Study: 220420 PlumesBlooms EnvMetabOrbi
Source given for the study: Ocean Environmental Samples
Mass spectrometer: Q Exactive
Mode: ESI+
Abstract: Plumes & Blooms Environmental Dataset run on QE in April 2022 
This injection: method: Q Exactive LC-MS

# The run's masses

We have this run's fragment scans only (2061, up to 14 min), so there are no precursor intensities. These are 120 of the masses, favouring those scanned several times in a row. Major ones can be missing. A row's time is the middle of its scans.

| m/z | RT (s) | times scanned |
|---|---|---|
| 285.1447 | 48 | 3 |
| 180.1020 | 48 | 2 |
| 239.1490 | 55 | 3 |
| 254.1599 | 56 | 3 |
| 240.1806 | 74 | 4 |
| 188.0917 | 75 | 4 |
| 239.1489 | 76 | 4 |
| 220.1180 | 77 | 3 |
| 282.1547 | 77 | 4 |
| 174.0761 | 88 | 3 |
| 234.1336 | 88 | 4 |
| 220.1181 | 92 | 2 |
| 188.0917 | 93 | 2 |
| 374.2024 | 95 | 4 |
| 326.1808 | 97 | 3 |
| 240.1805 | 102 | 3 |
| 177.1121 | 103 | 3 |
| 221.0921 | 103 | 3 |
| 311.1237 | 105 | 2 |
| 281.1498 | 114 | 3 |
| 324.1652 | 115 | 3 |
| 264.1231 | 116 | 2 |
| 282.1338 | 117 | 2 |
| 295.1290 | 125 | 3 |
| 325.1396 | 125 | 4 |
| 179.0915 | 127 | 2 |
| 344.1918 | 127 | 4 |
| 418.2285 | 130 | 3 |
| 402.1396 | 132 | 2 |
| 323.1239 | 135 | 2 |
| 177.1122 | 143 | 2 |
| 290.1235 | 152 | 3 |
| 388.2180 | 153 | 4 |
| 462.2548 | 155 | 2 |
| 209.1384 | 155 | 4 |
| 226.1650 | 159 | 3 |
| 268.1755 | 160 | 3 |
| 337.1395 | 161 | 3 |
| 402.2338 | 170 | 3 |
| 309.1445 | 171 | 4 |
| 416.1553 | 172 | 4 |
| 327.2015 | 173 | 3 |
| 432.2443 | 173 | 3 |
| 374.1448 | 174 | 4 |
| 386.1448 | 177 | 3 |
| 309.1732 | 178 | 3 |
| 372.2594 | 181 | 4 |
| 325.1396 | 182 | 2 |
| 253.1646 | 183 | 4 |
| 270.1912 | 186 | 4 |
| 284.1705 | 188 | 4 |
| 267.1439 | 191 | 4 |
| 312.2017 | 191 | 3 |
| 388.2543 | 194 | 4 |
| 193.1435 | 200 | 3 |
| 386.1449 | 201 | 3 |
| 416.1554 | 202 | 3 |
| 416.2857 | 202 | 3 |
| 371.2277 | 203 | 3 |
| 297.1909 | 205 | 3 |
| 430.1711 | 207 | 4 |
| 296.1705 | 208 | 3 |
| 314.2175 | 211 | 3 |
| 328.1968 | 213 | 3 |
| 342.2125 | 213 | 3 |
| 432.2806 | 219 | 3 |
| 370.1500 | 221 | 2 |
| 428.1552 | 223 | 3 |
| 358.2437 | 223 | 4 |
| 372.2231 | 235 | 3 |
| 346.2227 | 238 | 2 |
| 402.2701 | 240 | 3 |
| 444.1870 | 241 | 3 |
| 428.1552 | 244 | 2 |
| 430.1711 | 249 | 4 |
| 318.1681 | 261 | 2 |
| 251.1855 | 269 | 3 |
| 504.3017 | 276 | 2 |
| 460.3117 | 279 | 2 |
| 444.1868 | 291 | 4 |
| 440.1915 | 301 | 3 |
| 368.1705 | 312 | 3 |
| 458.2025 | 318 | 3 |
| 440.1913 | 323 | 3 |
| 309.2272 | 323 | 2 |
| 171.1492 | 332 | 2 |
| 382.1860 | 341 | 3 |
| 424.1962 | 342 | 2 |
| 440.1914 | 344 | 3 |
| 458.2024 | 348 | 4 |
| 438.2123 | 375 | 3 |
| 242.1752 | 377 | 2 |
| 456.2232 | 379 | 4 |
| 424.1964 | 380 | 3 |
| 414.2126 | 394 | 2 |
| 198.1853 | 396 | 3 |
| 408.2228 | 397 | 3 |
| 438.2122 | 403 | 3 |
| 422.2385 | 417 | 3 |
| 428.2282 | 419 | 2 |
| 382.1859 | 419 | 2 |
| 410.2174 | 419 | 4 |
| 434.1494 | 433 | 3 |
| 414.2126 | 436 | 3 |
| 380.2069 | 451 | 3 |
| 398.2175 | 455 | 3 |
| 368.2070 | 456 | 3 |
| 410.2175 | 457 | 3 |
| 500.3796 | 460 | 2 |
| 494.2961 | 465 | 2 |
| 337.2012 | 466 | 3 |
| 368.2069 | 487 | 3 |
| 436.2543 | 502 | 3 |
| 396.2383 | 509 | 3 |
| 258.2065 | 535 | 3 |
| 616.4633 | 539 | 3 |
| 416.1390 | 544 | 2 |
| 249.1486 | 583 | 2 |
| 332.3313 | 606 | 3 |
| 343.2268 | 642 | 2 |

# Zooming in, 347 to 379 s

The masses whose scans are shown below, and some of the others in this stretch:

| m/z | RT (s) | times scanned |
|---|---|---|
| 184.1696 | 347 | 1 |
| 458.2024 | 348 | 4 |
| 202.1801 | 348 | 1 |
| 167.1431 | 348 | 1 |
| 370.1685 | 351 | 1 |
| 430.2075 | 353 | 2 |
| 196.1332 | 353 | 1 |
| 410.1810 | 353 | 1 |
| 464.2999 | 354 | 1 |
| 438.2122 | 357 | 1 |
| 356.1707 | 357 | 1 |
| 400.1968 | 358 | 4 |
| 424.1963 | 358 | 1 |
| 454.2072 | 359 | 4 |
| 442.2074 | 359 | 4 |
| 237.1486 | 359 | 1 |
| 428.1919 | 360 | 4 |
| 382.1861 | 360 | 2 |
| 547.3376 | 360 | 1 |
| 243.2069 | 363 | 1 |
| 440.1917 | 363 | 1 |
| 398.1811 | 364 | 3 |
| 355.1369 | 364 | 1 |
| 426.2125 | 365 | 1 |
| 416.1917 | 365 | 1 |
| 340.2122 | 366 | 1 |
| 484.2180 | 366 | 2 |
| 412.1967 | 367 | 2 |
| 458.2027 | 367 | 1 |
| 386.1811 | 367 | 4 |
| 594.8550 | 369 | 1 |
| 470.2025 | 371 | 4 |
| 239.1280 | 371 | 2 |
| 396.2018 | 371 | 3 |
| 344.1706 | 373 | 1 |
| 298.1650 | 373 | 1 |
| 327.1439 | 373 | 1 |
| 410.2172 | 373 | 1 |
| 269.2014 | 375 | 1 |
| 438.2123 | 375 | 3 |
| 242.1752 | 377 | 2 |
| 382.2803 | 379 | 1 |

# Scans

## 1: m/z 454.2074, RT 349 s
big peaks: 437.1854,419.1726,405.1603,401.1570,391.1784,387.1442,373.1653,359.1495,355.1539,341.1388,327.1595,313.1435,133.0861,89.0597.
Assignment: C22H32NO9+; most likely C22H28O9 as [M+NH4]+. No structure assigned. A better scan would help confirm this.
Fragment ions: 89.0597 C4H9O2+; 133.0861 C6H13O3+; 313.1435 C19H21O4+; 327.1595 C20H23O4+; 341.1388 C20H21O5+; 355.1539 C21H23O5+; 359.1495 C20H23O6+; 373.1653 C21H25O6+; 387.1442 C21H23O7+

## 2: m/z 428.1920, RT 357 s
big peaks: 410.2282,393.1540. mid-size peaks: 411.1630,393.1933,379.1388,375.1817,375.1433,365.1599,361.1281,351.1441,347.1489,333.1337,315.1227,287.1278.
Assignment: C20H30NO9+; most likely C20H26O9 as [M+NH4]+. No structure assigned.
Fragment ions: 287.1278 C17H19O4+; 315.1227 C18H19O5+; 333.1337 C18H21O6+; 347.1489 C19H23O6+; 351.1441 C18H23O7+ (loss of C2H7NO2); 361.1281 C19H21O7+; 365.1599 C19H25O7+ (loss of CH5NO2); 375.1433 C20H23O7+ (loss of 2 H2O + NH3); 379.1388 C19H23O8+; 393.1540 C20H25O8+ (loss of H2O + NH3)

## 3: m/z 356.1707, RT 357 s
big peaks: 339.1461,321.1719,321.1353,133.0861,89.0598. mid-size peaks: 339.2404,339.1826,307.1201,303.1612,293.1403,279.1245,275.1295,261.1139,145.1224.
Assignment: Ion formula C17H26NO7+; adduct and structure open. A better scan would help confirm this.

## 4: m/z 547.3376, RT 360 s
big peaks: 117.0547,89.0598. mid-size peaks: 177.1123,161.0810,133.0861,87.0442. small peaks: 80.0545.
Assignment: Fragments with one fitting formula: 161.0810 C7H13O4+, 133.0861 C6H13O3+, 117.0547 C5H9O3+, 89.0598 C4H9O2+, 87.0442 C4H7O2+. Often a marker: 133.0861 (polyethylene glycol unit), 89.0598 (polyethylene glycol unit); isomers are possible. Formula candidates: C30H47N2O7+ 0.45. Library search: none.

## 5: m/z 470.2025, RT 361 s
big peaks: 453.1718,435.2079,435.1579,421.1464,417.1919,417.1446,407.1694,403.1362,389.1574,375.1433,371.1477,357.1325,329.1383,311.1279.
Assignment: C22H32NO10+; most likely C22H28O10 as [M+NH4]+. No structure assigned.

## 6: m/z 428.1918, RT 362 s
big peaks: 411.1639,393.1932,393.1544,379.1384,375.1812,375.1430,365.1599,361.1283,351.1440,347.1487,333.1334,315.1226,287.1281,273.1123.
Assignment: C20H30NO9+; most likely C20H26O9 as [M+NH4]+. No structure assigned.
Fragment ions: 287.1281 C17H19O4+; 315.1226 C18H19O5+; 333.1334 C18H21O6+; 347.1487 C19H23O6+; 351.1440 C18H23O7+ (loss of C2H7NO2); 361.1283 C19H21O7+; 365.1599 C19H25O7+ (loss of CH5NO2); 375.1430 C20H23O7+ (loss of 2 H2O + NH3); 379.1384 C19H23O8+; 393.1544 C20H25O8+ (loss of H2O + NH3)

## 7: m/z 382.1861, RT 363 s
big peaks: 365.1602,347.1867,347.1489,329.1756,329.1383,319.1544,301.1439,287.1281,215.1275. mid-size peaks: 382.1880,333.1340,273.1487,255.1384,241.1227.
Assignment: C19H28NO7+; most likely C19H24O7 as [M+NH4]+. No structure assigned.
Fragment ions: 215.1275 C11H19O4+ (loss of C8H9NO3); 241.1227 C16H17O2+; 255.1384 C17H19O2+; 273.1487 C17H21O3+ (loss of C2H7NO4); 287.1281 C17H19O4+; 301.1439 C18H21O4+; 319.1544 C18H23O5+ (loss of CH5NO2); 329.1383 C19H21O5+ (loss of 2 H2O + NH3); 333.1340 C18H21O6+; 347.1489 C19H23O6+ (loss of H2O + NH3); 365.1602 C19H25O7+ (loss of NH3); 382.1880 C19H28NO7+ precursor

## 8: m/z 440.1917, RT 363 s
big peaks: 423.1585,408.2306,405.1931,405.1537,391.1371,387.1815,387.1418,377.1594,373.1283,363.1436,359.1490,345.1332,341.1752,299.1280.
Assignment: C21H30NO9+; most likely C21H26O9 as [M+NH4]+. No structure assigned.
Fragment ions: 299.1280 C18H19O4+; 345.1332 C19H21O6+; 359.1490 C20H23O6+; 363.1436 C19H23O7+ (loss of C2H7NO2); 373.1283 C20H21O7+; 377.1594 C20H25O7+ (loss of CH5NO2); 405.1537 C21H25O8+ (loss of H2O + NH3)

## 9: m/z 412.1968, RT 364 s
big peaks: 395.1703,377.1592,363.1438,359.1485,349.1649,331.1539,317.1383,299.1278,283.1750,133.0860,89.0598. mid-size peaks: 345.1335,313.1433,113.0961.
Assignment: C20H30NO8+; most likely C20H26O8 as [M+NH4]+. No structure assigned.
Fragment ions: 89.0598 C4H9O2+; 113.0961 C7H13O+; 133.0860 C6H13O3+; 299.1278 C18H19O4+; 313.1433 C19H21O4+; 317.1383 C18H21O5+; 331.1539 C19H23O5+; 345.1335 C19H21O6+; 349.1649 C19H25O6+ (loss of CH5NO2); 359.1485 C20H23O6+ (loss of 2 H2O + NH3); 363.1438 C19H23O7+; 377.1592 C20H25O7+ (loss of H2O + NH3); 395.1703 C20H27O8+ (loss of NH3)

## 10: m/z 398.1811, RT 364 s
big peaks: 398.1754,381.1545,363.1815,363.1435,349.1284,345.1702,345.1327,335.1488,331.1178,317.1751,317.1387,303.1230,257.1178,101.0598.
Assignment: C19H28NO8+; most likely C19H24O8 as [M+NH4]+. No structure assigned.
Fragment ions: 101.0598 C5H9O2+; 257.1178 C16H17O3+; 303.1230 C17H19O5+; 317.1387 C18H21O5+; 331.1178 C18H19O6+; 335.1488 C18H23O6+ (loss of CH5NO2); 345.1327 C19H21O6+ (loss of 2 H2O + NH3); 349.1284 C18H21O7+; 363.1435 C19H23O7+ (loss of H2O + NH3); 381.1545 C19H25O8+ (loss of NH3)

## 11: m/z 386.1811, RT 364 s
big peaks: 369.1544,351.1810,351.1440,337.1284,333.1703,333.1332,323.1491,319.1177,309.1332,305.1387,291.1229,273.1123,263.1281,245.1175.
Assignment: C18H28NO8+; most likely C18H24O8 as [M+NH4]+. No structure assigned.
Fragment ions: 245.1175 C15H17O3+; 263.1281 C15H19O4+ (loss of C3H9NO4); 273.1123 C16H17O4+; 291.1229 C16H19O5+; 305.1387 C17H21O5+; 309.1332 C16H21O6+ (loss of C2H7NO2); 319.1177 C17H19O6+; 323.1491 C17H23O6+ (loss of CH5NO2); 333.1332 C18H21O6+ (loss of 2 H2O + NH3); 337.1284 C17H21O7+; 351.1440 C18H23O7+ (loss of H2O + NH3); 369.1544 C18H25O8+ (loss of NH3)

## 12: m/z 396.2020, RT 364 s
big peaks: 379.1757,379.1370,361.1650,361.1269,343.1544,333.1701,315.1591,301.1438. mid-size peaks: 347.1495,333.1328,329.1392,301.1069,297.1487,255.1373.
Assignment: C20H30NO7+; most likely C20H26O7 as [M+NH4]+. No structure assigned.
Fragment ions: 255.1373 C17H19O2+; 297.1487 C19H21O3+; 301.1069 C17H17O5+; 301.1438 C18H21O4+; 315.1591 C19H23O4+; 329.1392 C19H21O5+; 333.1328 C18H21O6+; 333.1701 C19H25O5+ (loss of CH5NO2); 343.1544 C20H23O5+ (loss of 2 H2O + NH3); 347.1495 C19H23O6+; 361.1650 C20H25O6+ (loss of H2O + NH3); 379.1757 C20H27O7+ (loss of NH3)

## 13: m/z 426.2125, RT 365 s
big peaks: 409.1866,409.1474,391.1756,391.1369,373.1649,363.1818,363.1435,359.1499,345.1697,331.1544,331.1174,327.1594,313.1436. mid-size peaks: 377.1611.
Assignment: C21H32NO8+; most likely C21H28O8 as [M+NH4]+. No structure assigned.
Fragment ions: 313.1436 C19H21O4+; 327.1594 C20H23O4+; 331.1174 C18H19O6+; 331.1544 C19H23O5+; 345.1697 C20H25O5+; 359.1499 C20H23O6+; 363.1435 C19H23O7+; 373.1649 C21H25O6+ (loss of 2 H2O + NH3); 391.1756 C21H27O7+ (loss of H2O + NH3); 409.1866 C21H29O8+ (loss of NH3)

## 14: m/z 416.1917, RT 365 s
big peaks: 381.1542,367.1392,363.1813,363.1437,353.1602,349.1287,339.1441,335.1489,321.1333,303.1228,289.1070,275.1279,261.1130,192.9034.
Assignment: C19H30NO9+; most likely C19H26O9 as [M+NH4]+. No structure assigned.
Fragment ions: 275.1279 C16H19O4+; 289.1070 C16H17O5+; 303.1228 C17H19O5+; 321.1333 C17H21O6+; 335.1489 C18H23O6+; 339.1441 C17H23O7+ (loss of C2H7NO2); 349.1287 C18H21O7+; 353.1602 C18H25O7+ (loss of CH5NO2); 363.1437 C19H23O7+ (loss of 2 H2O + NH3); 367.1392 C18H23O8+; 381.1542 C19H25O8+ (loss of H2O + NH3)

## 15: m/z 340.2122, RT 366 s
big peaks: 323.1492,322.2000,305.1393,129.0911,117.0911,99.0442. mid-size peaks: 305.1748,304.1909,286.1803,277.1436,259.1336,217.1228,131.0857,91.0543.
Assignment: C18H30NO5+; most likely C18H29NO5 as [M+H]+. No structure assigned.
Fragment ions: 91.0543 C7H7+; 99.0442 C5H7O2+; 117.0911 C6H13O2+; 129.0911 C7H13O2+; 131.0857 C10H11+; 259.1336 C16H19O3+; 277.1436 C16H21O4+; 286.1803 C18H24NO2+ (loss of 3 H2O); 304.1909 C18H26NO3+ (loss of 2 H2O); 305.1748 C18H25O4+ (loss of H2O + NH3)

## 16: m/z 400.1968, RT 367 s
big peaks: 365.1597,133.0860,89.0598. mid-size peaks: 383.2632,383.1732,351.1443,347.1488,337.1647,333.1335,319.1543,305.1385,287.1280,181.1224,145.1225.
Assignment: C19H30NO8+; most likely C19H26O8 as [M+NH4]+. No structure assigned.
Fragment ions: 89.0598 C4H9O2+; 133.0860 C6H13O3+; 145.1225 C8H17O2+; 181.1224 C11H17O2+; 287.1280 C17H19O4+; 305.1385 C17H21O5+; 319.1543 C18H23O5+; 333.1335 C18H21O6+; 337.1647 C18H25O6+ (loss of CH5NO2); 347.1488 C19H23O6+ (loss of 2 H2O + NH3); 351.1443 C18H23O7+; 365.1597 C19H25O7+ (loss of H2O + NH3)

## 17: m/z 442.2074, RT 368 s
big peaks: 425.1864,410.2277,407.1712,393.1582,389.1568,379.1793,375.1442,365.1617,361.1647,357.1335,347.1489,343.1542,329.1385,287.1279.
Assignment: C21H32NO9+; most likely C21H28O9 as [M+NH4]+. No structure assigned.
Fragment ions: 329.1385 C19H21O5+; 343.1542 C20H23O5+; 347.1489 C19H23O6+; 357.1335 C20H21O6+; 361.1647 C20H25O6+; 375.1442 C20H23O7+; 407.1712 C21H27O8+ (loss of H2O + NH3)

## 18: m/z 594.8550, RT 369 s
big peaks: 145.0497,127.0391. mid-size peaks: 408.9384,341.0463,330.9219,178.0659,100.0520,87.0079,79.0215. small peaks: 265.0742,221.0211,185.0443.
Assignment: Fragments with one fitting formula: 145.0497 C6H9O4+, 127.0391 C6H7O3+, 87.0079 C3H3O3+. No formula scored well. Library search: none.

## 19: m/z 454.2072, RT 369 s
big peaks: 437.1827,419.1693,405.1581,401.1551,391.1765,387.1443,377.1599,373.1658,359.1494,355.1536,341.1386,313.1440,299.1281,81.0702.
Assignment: C22H32NO9+; most likely C22H28O9 as [M+NH4]+. No structure assigned.
Fragment ions: 81.0702 C6H9+; 313.1440 C19H21O4+; 341.1386 C20H21O5+; 355.1536 C21H23O5+; 359.1494 C20H23O6+; 373.1658 C21H25O6+; 377.1599 C20H25O7+ (loss of C2H7NO2); 387.1443 C21H23O7+; 391.1765 C21H27O7+ (loss of CH5NO2); 419.1693 C22H27O8+ (loss of H2O + NH3)

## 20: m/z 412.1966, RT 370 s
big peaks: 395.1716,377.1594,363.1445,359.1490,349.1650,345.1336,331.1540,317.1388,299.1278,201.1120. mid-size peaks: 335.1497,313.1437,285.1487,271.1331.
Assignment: C20H30NO8+; most likely C20H26O8 as [M+NH4]+. No structure assigned.
Fragment ions: 201.1120 C10H17O4+; 271.1331 C17H19O3+; 285.1487 C18H21O3+; 299.1278 C18H19O4+; 313.1437 C19H21O4+; 317.1388 C18H21O5+; 331.1540 C19H23O5+; 335.1497 C18H23O6+ (loss of C2H7NO2); 345.1336 C19H21O6+; 349.1650 C19H25O6+ (loss of CH5NO2); 359.1490 C20H23O6+ (loss of 2 H2O + NH3); 363.1445 C19H23O7+; 377.1594 C20H25O7+ (loss of H2O + NH3); 395.1716 C20H27O8+ (loss of NH3)

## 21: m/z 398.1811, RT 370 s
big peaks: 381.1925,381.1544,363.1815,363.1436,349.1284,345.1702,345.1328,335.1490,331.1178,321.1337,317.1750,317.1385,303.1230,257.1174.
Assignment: C19H28NO8+; most likely C19H24O8 as [M+NH4]+. No structure assigned.
Fragment ions: 257.1174 C16H17O3+; 303.1230 C17H19O5+; 317.1385 C18H21O5+; 321.1337 C17H21O6+ (loss of C2H7NO2); 331.1178 C18H19O6+; 335.1490 C18H23O6+ (loss of CH5NO2); 345.1328 C19H21O6+ (loss of 2 H2O + NH3); 349.1284 C18H21O7+; 363.1436 C19H23O7+ (loss of H2O + NH3); 381.1544 C19H25O8+ (loss of NH3)

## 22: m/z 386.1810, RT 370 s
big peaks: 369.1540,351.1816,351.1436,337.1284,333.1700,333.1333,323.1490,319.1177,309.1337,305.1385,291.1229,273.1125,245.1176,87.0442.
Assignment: C18H28NO8+; most likely C18H24O8 as [M+NH4]+. No structure assigned.
Fragment ions: 87.0442 C4H7O2+; 245.1176 C15H17O3+; 273.1125 C16H17O4+; 291.1229 C16H19O5+; 305.1385 C17H21O5+; 309.1337 C16H21O6+ (loss of C2H7NO2); 319.1177 C17H19O6+; 323.1490 C17H23O6+ (loss of CH5NO2); 333.1333 C18H21O6+ (loss of 2 H2O + NH3); 337.1284 C17H21O7+; 351.1436 C18H23O7+ (loss of H2O + NH3); 369.1540 C18H25O8+ (loss of NH3)

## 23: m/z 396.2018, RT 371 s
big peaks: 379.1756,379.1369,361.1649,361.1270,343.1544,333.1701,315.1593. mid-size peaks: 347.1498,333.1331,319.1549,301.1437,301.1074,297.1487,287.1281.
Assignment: C20H30NO7+; most likely C20H26O7 as [M+NH4]+. No structure assigned.
Fragment ions: 287.1281 C17H19O4+; 297.1487 C19H21O3+; 301.1074 C17H17O5+; 301.1437 C18H21O4+; 315.1593 C19H23O4+; 319.1549 C18H23O5+ (loss of C2H7NO2); 333.1331 C18H21O6+; 333.1701 C19H25O5+ (loss of CH5NO2); 343.1544 C20H23O5+ (loss of 2 H2O + NH3); 347.1498 C19H23O6+; 361.1649 C20H25O6+ (loss of H2O + NH3); 379.1756 C20H27O7+ (loss of NH3)

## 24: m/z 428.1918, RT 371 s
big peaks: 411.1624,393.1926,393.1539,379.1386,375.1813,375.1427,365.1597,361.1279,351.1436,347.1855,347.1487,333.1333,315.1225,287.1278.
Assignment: C20H30NO9+; most likely C20H26O9 as [M+NH4]+. No structure assigned.
Fragment ions: 287.1278 C17H19O4+; 315.1225 C18H19O5+; 333.1333 C18H21O6+; 347.1487 C19H23O6+; 351.1436 C18H23O7+ (loss of C2H7NO2); 361.1279 C19H21O7+; 365.1597 C19H25O7+ (loss of CH5NO2); 379.1386 C19H23O8+; 393.1539 C20H25O8+ (loss of H2O + NH3)

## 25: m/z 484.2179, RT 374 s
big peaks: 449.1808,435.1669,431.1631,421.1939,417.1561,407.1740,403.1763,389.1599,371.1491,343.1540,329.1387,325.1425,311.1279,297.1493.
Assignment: Ion formula C23H34NO10+; adduct and structure open.
Fragment ions: 343.1540 C20H23O5+; 371.1491 C21H23O6+; 389.1599 C21H25O7+; 403.1763 C22H27O7+; 421.1939 C18H31NO10+•; 449.1808 C23H29O9+ (loss of H2O + NH3)

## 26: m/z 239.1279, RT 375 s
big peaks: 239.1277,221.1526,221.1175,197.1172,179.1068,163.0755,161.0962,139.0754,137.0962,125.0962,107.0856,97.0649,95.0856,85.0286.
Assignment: C13H19O4+; most likely C13H18O4 as [M+H]+. No structure assigned.
Fragment ions: 85.0286 C4H5O2+ (loss of C9H14O2); 95.0856 C7H11+ (loss of C6H8O4); 97.0649 C6H9O+ (loss of C7H10O3); 107.0856 C8H11+ (loss of C5H8O4); 125.0962 C8H13O+ (loss of C5H6O3); 137.0962 C9H13O+ (loss of C4H6O3); 139.0754 C8H11O2+ (loss of C5H8O2); 161.0962 C11H13O+ (loss of C2H6O3); 163.0755 C10H11O2+ (loss of C3H8O2); 179.1068 C11H15O2+ (loss of C2H4O2); 197.1172 C11H17O3+ (loss of C2H2O); 221.1175 C13H17O3+ (loss of H2O); 239.1277 C13H19O4+ precursor

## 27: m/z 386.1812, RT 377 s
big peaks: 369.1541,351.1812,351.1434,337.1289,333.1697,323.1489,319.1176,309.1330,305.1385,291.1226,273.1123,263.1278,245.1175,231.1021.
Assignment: C18H28NO8+; most likely C18H24O8 as [M+NH4]+. No structure assigned.
Fragment ions: 245.1175 C15H17O3+; 263.1278 C15H19O4+ (loss of C3H9NO4); 273.1123 C16H17O4+; 291.1226 C16H19O5+; 305.1385 C17H21O5+; 309.1330 C16H21O6+ (loss of C2H7NO2); 319.1176 C17H19O6+; 323.1489 C17H23O6+ (loss of CH5NO2); 337.1289 C17H21O7+; 351.1434 C18H23O7+ (loss of H2O + NH3); 369.1541 C18H25O8+ (loss of NH3)

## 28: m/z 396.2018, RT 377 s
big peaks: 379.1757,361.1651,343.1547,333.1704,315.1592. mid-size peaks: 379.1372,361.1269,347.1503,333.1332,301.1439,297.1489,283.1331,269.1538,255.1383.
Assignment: C20H30NO7+; most likely C20H26O7 as [M+NH4]+. No structure assigned.
Fragment ions: 255.1383 C17H19O2+; 269.1538 C18H21O2+; 283.1331 C18H19O3+; 297.1489 C19H21O3+; 301.1439 C18H21O4+; 315.1592 C19H23O4+; 333.1332 C18H21O6+; 333.1704 C19H25O5+ (loss of CH5NO2); 343.1547 C20H23O5+ (loss of 2 H2O + NH3); 347.1503 C19H23O6+; 361.1651 C20H25O6+ (loss of H2O + NH3); 379.1757 C20H27O7+ (loss of NH3)

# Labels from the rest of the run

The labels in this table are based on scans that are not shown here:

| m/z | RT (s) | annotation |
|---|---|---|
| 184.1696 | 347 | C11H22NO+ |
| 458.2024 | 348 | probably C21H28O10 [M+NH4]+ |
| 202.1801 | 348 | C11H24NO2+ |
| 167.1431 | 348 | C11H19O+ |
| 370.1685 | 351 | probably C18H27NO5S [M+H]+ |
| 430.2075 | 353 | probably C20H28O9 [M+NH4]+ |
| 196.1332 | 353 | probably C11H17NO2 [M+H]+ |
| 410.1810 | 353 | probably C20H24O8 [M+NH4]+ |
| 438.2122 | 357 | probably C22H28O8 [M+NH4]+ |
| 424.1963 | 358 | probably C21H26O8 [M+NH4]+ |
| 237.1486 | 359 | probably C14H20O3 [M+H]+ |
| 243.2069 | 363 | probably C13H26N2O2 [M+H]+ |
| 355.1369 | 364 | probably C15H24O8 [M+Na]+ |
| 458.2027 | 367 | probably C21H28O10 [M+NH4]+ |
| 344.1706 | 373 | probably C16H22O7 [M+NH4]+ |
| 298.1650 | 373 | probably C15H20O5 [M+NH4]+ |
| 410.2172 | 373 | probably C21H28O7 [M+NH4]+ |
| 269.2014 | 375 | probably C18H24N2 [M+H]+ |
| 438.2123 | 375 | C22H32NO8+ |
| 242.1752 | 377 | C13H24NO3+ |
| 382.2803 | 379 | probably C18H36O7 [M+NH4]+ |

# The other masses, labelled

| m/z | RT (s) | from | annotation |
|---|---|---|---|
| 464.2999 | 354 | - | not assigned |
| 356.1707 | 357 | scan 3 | probably C17H26NO7+ |
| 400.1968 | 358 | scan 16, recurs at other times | probably C19H26O8 [M+NH4]+ (perhaps background, or a peak's tail) |
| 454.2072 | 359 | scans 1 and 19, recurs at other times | probably C22H28O9 [M+NH4]+ (perhaps background, or a peak's tail) |
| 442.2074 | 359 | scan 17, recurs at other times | probably C21H28O9 [M+NH4]+ (perhaps background, or a peak's tail) |
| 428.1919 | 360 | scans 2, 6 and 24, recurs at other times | probably C20H26O9 [M+NH4]+ (perhaps background, or a peak's tail) |
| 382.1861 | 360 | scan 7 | probably C19H24O7 [M+NH4]+ |
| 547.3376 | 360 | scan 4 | not assigned |
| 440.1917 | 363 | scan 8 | probably C21H26O9 [M+NH4]+ |
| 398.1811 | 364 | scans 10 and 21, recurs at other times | probably C19H24O8 [M+NH4]+ (perhaps background, or a peak's tail) |
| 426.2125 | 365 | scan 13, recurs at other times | probably C21H28O8 [M+NH4]+ (perhaps background, or a peak's tail) |
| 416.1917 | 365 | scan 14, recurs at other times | probably C19H26O9 [M+NH4]+ (perhaps background, or a peak's tail) |
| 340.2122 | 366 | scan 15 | probably C18H29NO5 [M+H]+ |
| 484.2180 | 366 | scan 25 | C23H34NO10+ |
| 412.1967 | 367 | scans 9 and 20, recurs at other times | probably C20H26O8 [M+NH4]+ (perhaps background, or a peak's tail) |
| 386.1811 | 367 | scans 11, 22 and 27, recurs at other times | probably C18H24O8 [M+NH4]+ (perhaps background, or a peak's tail) |
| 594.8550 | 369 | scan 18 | not assigned |
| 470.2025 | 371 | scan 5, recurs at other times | probably C22H28O10 [M+NH4]+ (perhaps background, or a peak's tail) |
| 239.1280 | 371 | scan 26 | probably C13H18O4 [M+H]+ |
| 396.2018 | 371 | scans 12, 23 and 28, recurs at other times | probably C20H26O7 [M+NH4]+ (perhaps background, or a peak's tail) |
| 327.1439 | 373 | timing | probably [M+H]+ of the molecule that gives 344.1706 (C16H22O7) |

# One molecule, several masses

- At 373 s, 2 masses probably come from one molecule, C16H22O7: 344.1706 [M+NH4]+ and 327.1439 [M+H]+.